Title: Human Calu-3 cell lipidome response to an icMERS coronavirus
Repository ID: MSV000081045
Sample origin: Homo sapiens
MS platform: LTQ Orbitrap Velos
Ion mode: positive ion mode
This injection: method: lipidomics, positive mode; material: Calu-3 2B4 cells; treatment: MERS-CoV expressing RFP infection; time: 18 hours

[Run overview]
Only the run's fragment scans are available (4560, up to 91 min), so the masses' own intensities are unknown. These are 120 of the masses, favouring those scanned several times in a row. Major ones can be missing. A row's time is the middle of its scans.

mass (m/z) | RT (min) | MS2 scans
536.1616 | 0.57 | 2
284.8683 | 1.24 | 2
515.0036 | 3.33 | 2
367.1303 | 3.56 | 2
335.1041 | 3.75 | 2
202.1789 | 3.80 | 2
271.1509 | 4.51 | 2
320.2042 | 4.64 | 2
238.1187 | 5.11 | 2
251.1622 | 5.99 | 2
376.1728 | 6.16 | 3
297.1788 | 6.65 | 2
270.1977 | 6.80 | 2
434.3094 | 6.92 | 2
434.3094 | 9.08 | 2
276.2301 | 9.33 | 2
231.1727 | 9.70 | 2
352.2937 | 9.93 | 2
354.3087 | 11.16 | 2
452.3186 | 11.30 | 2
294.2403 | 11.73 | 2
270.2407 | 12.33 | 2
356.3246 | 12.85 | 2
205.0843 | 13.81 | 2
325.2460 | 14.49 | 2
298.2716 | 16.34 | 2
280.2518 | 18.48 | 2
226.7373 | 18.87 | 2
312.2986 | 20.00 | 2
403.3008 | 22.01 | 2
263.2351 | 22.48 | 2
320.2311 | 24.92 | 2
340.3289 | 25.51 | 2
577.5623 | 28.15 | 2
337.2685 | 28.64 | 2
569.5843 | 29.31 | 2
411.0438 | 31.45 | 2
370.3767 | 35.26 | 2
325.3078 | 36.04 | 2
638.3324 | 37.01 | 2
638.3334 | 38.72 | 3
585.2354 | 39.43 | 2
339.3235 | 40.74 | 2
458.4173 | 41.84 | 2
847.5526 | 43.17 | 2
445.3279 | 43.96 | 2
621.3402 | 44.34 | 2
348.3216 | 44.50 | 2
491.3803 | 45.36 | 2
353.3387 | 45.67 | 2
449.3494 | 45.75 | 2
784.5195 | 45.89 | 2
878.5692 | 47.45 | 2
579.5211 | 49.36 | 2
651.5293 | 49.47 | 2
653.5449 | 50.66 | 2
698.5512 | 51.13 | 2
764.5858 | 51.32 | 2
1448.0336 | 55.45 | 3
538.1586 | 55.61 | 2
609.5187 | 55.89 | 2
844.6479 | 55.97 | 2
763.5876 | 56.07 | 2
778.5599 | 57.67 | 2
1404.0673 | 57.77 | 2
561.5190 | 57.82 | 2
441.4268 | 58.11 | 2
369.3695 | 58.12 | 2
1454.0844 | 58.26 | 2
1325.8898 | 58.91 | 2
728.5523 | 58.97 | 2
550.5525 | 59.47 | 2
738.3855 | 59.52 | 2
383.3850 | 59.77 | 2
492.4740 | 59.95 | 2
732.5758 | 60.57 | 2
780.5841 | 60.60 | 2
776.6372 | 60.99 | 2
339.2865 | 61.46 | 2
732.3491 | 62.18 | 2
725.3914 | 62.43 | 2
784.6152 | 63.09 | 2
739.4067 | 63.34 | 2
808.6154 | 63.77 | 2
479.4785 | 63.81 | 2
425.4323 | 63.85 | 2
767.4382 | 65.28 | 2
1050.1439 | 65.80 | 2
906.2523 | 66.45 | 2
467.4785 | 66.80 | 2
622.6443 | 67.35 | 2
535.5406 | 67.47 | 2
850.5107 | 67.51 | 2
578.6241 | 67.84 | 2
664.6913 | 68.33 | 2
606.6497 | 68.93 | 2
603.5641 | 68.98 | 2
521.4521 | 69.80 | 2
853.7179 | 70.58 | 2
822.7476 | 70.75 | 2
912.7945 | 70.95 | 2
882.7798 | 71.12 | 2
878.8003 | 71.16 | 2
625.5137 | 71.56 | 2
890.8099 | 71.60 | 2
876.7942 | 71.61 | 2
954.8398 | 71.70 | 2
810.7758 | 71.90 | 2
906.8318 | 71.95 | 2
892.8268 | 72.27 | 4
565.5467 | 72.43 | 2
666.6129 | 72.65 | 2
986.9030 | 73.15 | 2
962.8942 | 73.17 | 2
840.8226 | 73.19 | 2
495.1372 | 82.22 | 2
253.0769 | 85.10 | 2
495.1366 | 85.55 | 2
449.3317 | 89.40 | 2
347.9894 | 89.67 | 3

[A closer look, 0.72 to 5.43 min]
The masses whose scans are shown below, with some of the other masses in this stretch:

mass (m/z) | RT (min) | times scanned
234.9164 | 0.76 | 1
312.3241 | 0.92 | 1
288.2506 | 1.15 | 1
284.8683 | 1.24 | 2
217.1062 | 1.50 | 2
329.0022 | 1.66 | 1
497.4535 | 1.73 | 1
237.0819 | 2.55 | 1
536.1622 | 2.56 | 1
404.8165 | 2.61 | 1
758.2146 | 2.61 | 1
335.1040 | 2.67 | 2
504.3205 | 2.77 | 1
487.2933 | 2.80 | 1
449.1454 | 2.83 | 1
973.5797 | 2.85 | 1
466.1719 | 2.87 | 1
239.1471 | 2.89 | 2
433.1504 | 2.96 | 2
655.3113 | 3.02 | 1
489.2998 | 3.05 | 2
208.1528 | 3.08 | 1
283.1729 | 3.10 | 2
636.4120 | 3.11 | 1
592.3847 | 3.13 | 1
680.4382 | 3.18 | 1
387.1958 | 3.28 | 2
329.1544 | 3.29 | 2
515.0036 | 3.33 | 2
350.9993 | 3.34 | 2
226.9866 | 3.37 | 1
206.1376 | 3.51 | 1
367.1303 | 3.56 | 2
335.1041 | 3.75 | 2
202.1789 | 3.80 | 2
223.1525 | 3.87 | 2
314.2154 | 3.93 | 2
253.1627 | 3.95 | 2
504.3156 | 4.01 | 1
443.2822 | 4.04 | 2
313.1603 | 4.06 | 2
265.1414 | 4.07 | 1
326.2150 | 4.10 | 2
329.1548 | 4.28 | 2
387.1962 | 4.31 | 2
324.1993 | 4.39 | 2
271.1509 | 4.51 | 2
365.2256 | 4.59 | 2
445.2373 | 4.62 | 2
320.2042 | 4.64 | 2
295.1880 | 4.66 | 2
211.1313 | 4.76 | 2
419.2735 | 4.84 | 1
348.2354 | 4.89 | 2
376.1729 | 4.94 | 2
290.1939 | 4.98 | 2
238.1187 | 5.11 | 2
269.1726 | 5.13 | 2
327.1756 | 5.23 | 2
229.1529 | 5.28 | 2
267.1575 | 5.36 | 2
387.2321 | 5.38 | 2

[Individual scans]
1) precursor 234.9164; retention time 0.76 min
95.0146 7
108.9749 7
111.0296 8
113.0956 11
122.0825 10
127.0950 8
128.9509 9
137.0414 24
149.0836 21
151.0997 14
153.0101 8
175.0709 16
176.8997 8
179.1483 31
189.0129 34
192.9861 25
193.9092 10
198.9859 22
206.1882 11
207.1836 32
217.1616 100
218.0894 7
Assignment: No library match. No confident formula.

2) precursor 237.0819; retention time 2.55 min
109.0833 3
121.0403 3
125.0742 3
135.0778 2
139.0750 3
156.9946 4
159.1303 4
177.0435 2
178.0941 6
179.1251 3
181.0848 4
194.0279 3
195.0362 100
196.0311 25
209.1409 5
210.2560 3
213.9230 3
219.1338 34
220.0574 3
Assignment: Likely inorganic or metal-containing ion. This scan alone may not settle the call. Estimated probability 0.91.

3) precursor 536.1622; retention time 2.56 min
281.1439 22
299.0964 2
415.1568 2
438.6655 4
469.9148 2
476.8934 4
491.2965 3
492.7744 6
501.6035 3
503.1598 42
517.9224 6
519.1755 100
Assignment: Likely siloxane background ion. This scan alone may not settle the call. Estimated probability 0.93.

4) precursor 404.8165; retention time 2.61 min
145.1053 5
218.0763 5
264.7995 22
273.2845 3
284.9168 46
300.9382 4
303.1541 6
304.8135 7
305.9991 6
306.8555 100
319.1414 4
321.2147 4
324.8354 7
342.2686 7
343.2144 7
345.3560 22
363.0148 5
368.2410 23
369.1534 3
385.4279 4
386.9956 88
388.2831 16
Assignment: Likely inorganic or metal-containing ion. This scan alone may not settle the call. Estimated probability 0.78.

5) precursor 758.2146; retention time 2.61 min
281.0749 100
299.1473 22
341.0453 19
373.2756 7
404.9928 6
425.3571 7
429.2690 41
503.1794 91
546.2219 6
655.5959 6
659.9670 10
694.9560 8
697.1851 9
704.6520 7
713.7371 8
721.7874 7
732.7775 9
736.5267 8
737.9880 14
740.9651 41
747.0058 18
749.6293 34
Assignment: Likely siloxane background ion. This scan alone may not settle the call. Estimated probability 0.85.

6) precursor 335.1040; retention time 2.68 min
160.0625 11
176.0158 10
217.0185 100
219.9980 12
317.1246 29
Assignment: Likely Penicillin G, CC1(C)SC2C(NC(=O)Cc3ccccc3)C(=O)N2C1C(=O)O or a close isomer (C16H18N2O4S, [M+H]+). This scan alone may not settle the call. Estimated probability 0.83.
Peak assignments:
- m/z 160.0625 C9H8N2O+•
- m/z 176.0158 C9H6NOS+
- m/z 217.0185 C11H7NO2S+•

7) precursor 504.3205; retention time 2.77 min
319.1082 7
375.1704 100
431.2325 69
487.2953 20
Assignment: Best ion formula, uncertain: C29H47NO4P+. Estimated probability 0.59.
Peak assignments:
- m/z 319.1082 C17H20O4P+
- m/z 375.1704 C21H28O4P+
- m/z 431.2325 C25H36O4P+ loss of C4H11N
- m/z 487.2953 C29H44O4P+ loss of NH3
Possible structures for C29H43O4P [M+NH4]+ (probability):
- CC(C)(C)c1cc2c(c(C(C)(C)C)c1)OP(=O)(O)Oc1c(cc(C(C)(C)C)cc1C(C)(C)C)C2 0.47
- other 0.53

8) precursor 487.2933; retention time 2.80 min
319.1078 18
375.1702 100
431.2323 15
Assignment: Tentatively CC(C)(C)c1cc2c(c(C(C)(C)C)c1)OP(=O)(O)Oc1c(cc(C(C)(C)C)cc1C(C)(C)C)C2 (C29H43O4P, [M+H]+). Estimated probability 0.54. Class: Organic phosphoric acids and derivatives.
Peak assignments:
- m/z 319.1078 C17H20O4P+
- m/z 375.1702 C21H28O4P+
- m/z 431.2323 C25H36O4P+ loss of C4H8
Possible structures for C29H43O4P [M+H]+ (probability):
- CC(C)(C)c1cc2c(c(C(C)(C)C)c1)OP(=O)(O)Oc1c(cc(C(C)(C)C)cc1C(C)(C)C)C2 0.54
- CC(C)(C)c1ccc2c(C(C)(C)C)c1Cc1c(C(C)(C)C)ccc(c1C(C)(C)C)OP(=O)(O)O2 0.04
- COP1(=O)Oc2c(cc(C(C)(C)C)cc2C(C)(C)C)-c2cc(C(C)(C)C)cc(C(C)(C)C)c2O1 0.04
- CC(C)(C)c1cc2c(c(C(C)(C)C)c1)Cc1c(cc(C(C)(C)C)cc1C(C)(C)C)OP(=O)(O)O2 0.04
- other 0.34

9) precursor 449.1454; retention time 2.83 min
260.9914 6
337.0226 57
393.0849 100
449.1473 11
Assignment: Best ion formula, uncertain: C19H31O8P2+. This scan alone may not settle the call. Estimated probability 0.71.
Peak assignments:
- m/z 260.9914 C5H11O8P2+
- m/z 337.0226 C11H15O8P2+
- m/z 393.0849 C15H23O8P2+ loss of C4H8
- m/z 449.1473 C19H31O8P2+ (precursor)
Possible structures for C19H30O8P2 [M+H]+ (probability):
- CC(C)(C)c1ccc(OP2(=O)OCC3(COP(=O)(O)OC3)CO2)c(C(C)(C)C)c1 0.32
- other 0.68

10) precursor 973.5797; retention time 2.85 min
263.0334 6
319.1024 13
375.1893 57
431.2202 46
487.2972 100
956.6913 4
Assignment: Best ion formula, uncertain: C58H87O8P2+. This scan alone may not settle the call. Estimated probability 0.82.
Peak assignments:
- m/z 431.2202 C28H31O4+

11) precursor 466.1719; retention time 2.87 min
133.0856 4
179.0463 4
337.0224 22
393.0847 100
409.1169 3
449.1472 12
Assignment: Best ion formula, uncertain: C19H34NO8P2+. This ion alone may not settle the call. Estimated probability 0.60.
Peak assignments:
- m/z 179.0463 C6H12O4P+
- m/z 337.0224 C11H15O8P2+
- m/z 393.0847 C15H23O8P2+ loss of C4H11N
- m/z 449.1472 C19H31O8P2+ loss of NH3

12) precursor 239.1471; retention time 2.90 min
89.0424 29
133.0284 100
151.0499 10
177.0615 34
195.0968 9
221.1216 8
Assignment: Ion formula C10H23O6+; adduct and structure open. This scan alone may not settle the call. Much of the strong signal is not assigned to this ion.

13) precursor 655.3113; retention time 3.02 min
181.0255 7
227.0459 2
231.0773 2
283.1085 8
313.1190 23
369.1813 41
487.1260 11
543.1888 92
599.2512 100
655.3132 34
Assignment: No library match. Candidate ion formulas, none certain: C40H44N2NaO5+ 0.19. Mass differences fit C4H8 to 599.2512.

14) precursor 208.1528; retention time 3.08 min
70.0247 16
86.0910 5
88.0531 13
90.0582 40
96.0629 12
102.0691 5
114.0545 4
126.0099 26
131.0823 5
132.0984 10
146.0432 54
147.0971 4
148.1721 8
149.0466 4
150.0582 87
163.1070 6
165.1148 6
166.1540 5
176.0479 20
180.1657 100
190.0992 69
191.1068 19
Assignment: Best ion formula, uncertain: C9H22NO4+. This scan alone may not settle the call. Much of the strong signal is not assigned to this ion.

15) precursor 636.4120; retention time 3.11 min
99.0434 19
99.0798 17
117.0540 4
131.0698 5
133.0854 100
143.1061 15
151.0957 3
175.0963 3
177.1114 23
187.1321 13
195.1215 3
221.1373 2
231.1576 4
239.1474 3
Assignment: Best ion formula, uncertain: C28H62NO14+. Estimated probability 0.64.
Peak assignments:
- m/z 99.0434 C5H7O2+
- m/z 99.0798 C6H11O+
- m/z 117.0540 C5H9O3+
- m/z 131.0698 C6H11O3+
- m/z 133.0854 C6H13O3+
- m/z 143.1061 C8H15O2+
- m/z 177.1114 C8H17O4+
- m/z 187.1321 C10H19O3+
- m/z 231.1576 C12H23O4+
Possible structures for C28H58O14 [M+NH4]+ (probability):
- OCCOCCOCCOCCOCCOCCOCCCCOCCOCCOCCOCCOCCOCCO (in silico) 0.08
- OCCOCCOCCOCCOCCOCCCCOCCOCCOCCOCCOCCOCCOCCO (in silico) 0.03
- other 0.89

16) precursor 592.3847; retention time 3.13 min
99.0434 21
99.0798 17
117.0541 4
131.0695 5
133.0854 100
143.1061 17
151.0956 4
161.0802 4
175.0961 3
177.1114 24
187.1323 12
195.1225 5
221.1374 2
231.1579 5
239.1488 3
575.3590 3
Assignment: Best ion formula, uncertain: C26H58NO13+. Estimated probability 0.62.
Peak assignments:
- m/z 99.0434 C5H7O2+
- m/z 99.0798 C6H11O+
- m/z 117.0541 C5H9O3+
- m/z 131.0695 C6H11O3+
- m/z 133.0854 C6H13O3+
- m/z 143.1061 C8H15O2+
- m/z 177.1114 C8H17O4+
- m/z 187.1323 C10H19O3+
- m/z 195.1225 C8H19O5+
- m/z 231.1579 C12H23O4+

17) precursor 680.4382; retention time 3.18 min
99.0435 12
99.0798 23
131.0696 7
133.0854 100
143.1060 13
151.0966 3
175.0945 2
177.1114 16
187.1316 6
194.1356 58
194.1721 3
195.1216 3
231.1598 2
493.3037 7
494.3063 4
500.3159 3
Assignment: Best ion formula, uncertain: C30H66NO15+. Estimated probability 0.65.
Peak assignments:
- m/z 99.0435 C5H7O2+
- m/z 99.0798 C6H11O+
- m/z 131.0696 C6H11O3+
- m/z 133.0854 C6H13O3+
- m/z 143.1060 C8H15O2+
- m/z 177.1114 C8H17O4+
- m/z 187.1316 C10H19O3+

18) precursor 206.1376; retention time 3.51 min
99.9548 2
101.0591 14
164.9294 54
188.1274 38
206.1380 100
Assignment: C9H20NO4+; most likely C9H19NO4 as [M+H]+. No structure assigned.

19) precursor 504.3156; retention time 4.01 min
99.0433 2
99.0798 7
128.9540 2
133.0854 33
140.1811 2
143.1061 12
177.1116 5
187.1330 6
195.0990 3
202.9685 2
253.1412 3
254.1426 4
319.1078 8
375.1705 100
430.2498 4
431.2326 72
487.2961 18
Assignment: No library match. No confident formula. By mass alone: 143.1061 C8H15O2+, 133.0854 C6H13O3+, 99.0798 C6H11O+.

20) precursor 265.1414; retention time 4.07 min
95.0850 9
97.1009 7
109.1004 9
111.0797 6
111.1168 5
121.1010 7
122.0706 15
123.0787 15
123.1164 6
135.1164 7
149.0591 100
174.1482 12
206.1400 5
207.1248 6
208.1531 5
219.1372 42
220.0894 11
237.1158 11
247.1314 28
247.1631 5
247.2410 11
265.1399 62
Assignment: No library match. No confident formula. Mass differences fit H2O to 247.1314, CH2O2 to 219.1372. By mass alone: 174.1482 C9H20NO2+, 135.1164 C10H15+, 123.1164 C9H15+, 122.0706 C6H8N3+, 121.1010 C9H13+, 111.1168 C8H15+, 111.0797 C7H11O+, 109.1004 C8H13+, 97.1009 C7H13+, 95.0850 C7H11+.

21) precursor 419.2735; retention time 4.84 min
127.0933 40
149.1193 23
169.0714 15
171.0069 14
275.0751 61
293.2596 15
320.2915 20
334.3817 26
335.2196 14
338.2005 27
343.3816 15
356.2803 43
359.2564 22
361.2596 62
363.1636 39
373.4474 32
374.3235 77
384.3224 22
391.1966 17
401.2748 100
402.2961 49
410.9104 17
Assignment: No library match. No confident formula. By mass alone: 169.0714 C6H9N4O2+.

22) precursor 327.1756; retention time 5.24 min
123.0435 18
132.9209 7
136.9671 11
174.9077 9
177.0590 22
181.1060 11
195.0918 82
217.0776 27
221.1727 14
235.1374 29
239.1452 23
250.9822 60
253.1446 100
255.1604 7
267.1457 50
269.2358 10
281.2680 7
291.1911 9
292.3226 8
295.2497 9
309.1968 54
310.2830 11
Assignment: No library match. No confident formula. By mass alone: 123.0435 C7H7O2+.

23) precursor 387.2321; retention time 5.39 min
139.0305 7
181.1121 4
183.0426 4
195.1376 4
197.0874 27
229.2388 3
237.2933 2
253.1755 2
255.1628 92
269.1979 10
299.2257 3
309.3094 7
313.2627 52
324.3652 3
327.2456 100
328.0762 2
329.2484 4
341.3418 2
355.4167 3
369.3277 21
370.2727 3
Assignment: Best ion formula, uncertain: C18H36NaO7+. This scan alone may not settle the call. Much of the strong signal is not assigned to this ion.

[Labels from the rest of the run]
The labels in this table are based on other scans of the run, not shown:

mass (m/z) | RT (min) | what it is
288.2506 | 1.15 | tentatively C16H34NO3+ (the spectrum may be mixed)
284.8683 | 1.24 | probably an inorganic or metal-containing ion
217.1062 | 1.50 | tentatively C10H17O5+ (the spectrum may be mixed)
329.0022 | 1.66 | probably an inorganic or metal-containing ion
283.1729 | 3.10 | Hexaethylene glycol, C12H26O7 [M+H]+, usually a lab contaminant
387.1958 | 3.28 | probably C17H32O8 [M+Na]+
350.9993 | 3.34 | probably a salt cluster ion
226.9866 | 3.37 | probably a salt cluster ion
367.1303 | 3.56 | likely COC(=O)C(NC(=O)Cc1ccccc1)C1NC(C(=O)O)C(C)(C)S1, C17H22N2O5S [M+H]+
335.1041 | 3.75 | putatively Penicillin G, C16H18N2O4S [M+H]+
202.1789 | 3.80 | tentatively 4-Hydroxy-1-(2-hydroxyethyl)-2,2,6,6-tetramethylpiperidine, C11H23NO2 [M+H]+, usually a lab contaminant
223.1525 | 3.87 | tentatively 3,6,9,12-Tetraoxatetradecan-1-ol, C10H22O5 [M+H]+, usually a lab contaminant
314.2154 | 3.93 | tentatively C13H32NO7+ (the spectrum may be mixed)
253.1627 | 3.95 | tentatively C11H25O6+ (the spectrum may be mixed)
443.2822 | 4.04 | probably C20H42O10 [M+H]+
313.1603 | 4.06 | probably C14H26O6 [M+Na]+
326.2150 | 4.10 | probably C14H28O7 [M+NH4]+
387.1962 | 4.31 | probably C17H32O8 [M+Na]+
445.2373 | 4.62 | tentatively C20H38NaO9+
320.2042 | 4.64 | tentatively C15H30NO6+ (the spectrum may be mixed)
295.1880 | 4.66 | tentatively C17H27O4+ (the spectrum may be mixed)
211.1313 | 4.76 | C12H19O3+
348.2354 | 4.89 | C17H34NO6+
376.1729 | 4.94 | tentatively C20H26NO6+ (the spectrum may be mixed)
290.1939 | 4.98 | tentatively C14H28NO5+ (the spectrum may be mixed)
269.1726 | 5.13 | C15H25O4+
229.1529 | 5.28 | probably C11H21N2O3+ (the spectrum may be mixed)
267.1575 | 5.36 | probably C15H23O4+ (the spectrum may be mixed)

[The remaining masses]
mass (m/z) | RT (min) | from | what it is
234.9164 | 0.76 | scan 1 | not assigned
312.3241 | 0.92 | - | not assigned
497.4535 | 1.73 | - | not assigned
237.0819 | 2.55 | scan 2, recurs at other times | probably an inorganic or metal-containing ion (perhaps background, or a peak's tail)
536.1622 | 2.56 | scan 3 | probably a siloxane background ion
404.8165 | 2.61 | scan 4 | probably an inorganic or metal-containing ion
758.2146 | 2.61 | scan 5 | probably a siloxane background ion
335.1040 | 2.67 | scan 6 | likely Penicillin G or an isomer, C16H18N2O4S [M+H]+
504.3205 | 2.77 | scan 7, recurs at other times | tentatively C29H47NO4P+ (perhaps background, or a peak's tail)
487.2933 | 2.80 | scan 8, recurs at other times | tentatively CC(C)(C)c1cc2c(c(C(C)(C)C)c1)OP(=O)(O)Oc1c(cc(C(C)(C)C)cc1C(C)(C)C)C2, C29H43O4P [M+H]+, usually a lab contaminant (perhaps background, or a peak's tail)
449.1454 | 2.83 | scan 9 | tentatively C19H31O8P2+
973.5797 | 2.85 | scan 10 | tentatively C58H87O8P2+
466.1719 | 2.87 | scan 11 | tentatively C19H34NO8P2+
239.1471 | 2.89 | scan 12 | probably C10H23O6+ (the spectrum may be mixed)
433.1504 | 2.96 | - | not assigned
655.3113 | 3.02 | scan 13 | not assigned
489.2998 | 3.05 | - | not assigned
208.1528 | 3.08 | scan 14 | tentatively C9H22NO4+ (the spectrum may be mixed)
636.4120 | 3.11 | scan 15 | tentatively C28H62NO14+, in a PEG-type series, so probably a contaminant
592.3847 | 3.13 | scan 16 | tentatively C26H58NO13+, in a PEG-type series, so probably a contaminant
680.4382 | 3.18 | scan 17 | tentatively C30H66NO15+, in a PEG-type series, so probably a contaminant
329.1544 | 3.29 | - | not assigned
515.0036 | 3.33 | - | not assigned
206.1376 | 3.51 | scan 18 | probably C9H19NO4 [M+H]+
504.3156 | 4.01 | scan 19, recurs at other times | not assigned (perhaps background, or a peak's tail)
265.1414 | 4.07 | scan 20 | not assigned
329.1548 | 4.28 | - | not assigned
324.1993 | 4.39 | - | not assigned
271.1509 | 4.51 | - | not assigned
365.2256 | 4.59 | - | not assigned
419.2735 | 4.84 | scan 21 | not assigned
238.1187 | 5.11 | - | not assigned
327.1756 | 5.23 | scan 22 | not assigned
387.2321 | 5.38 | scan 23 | tentatively C18H36NaO7+ (the spectrum may be mixed)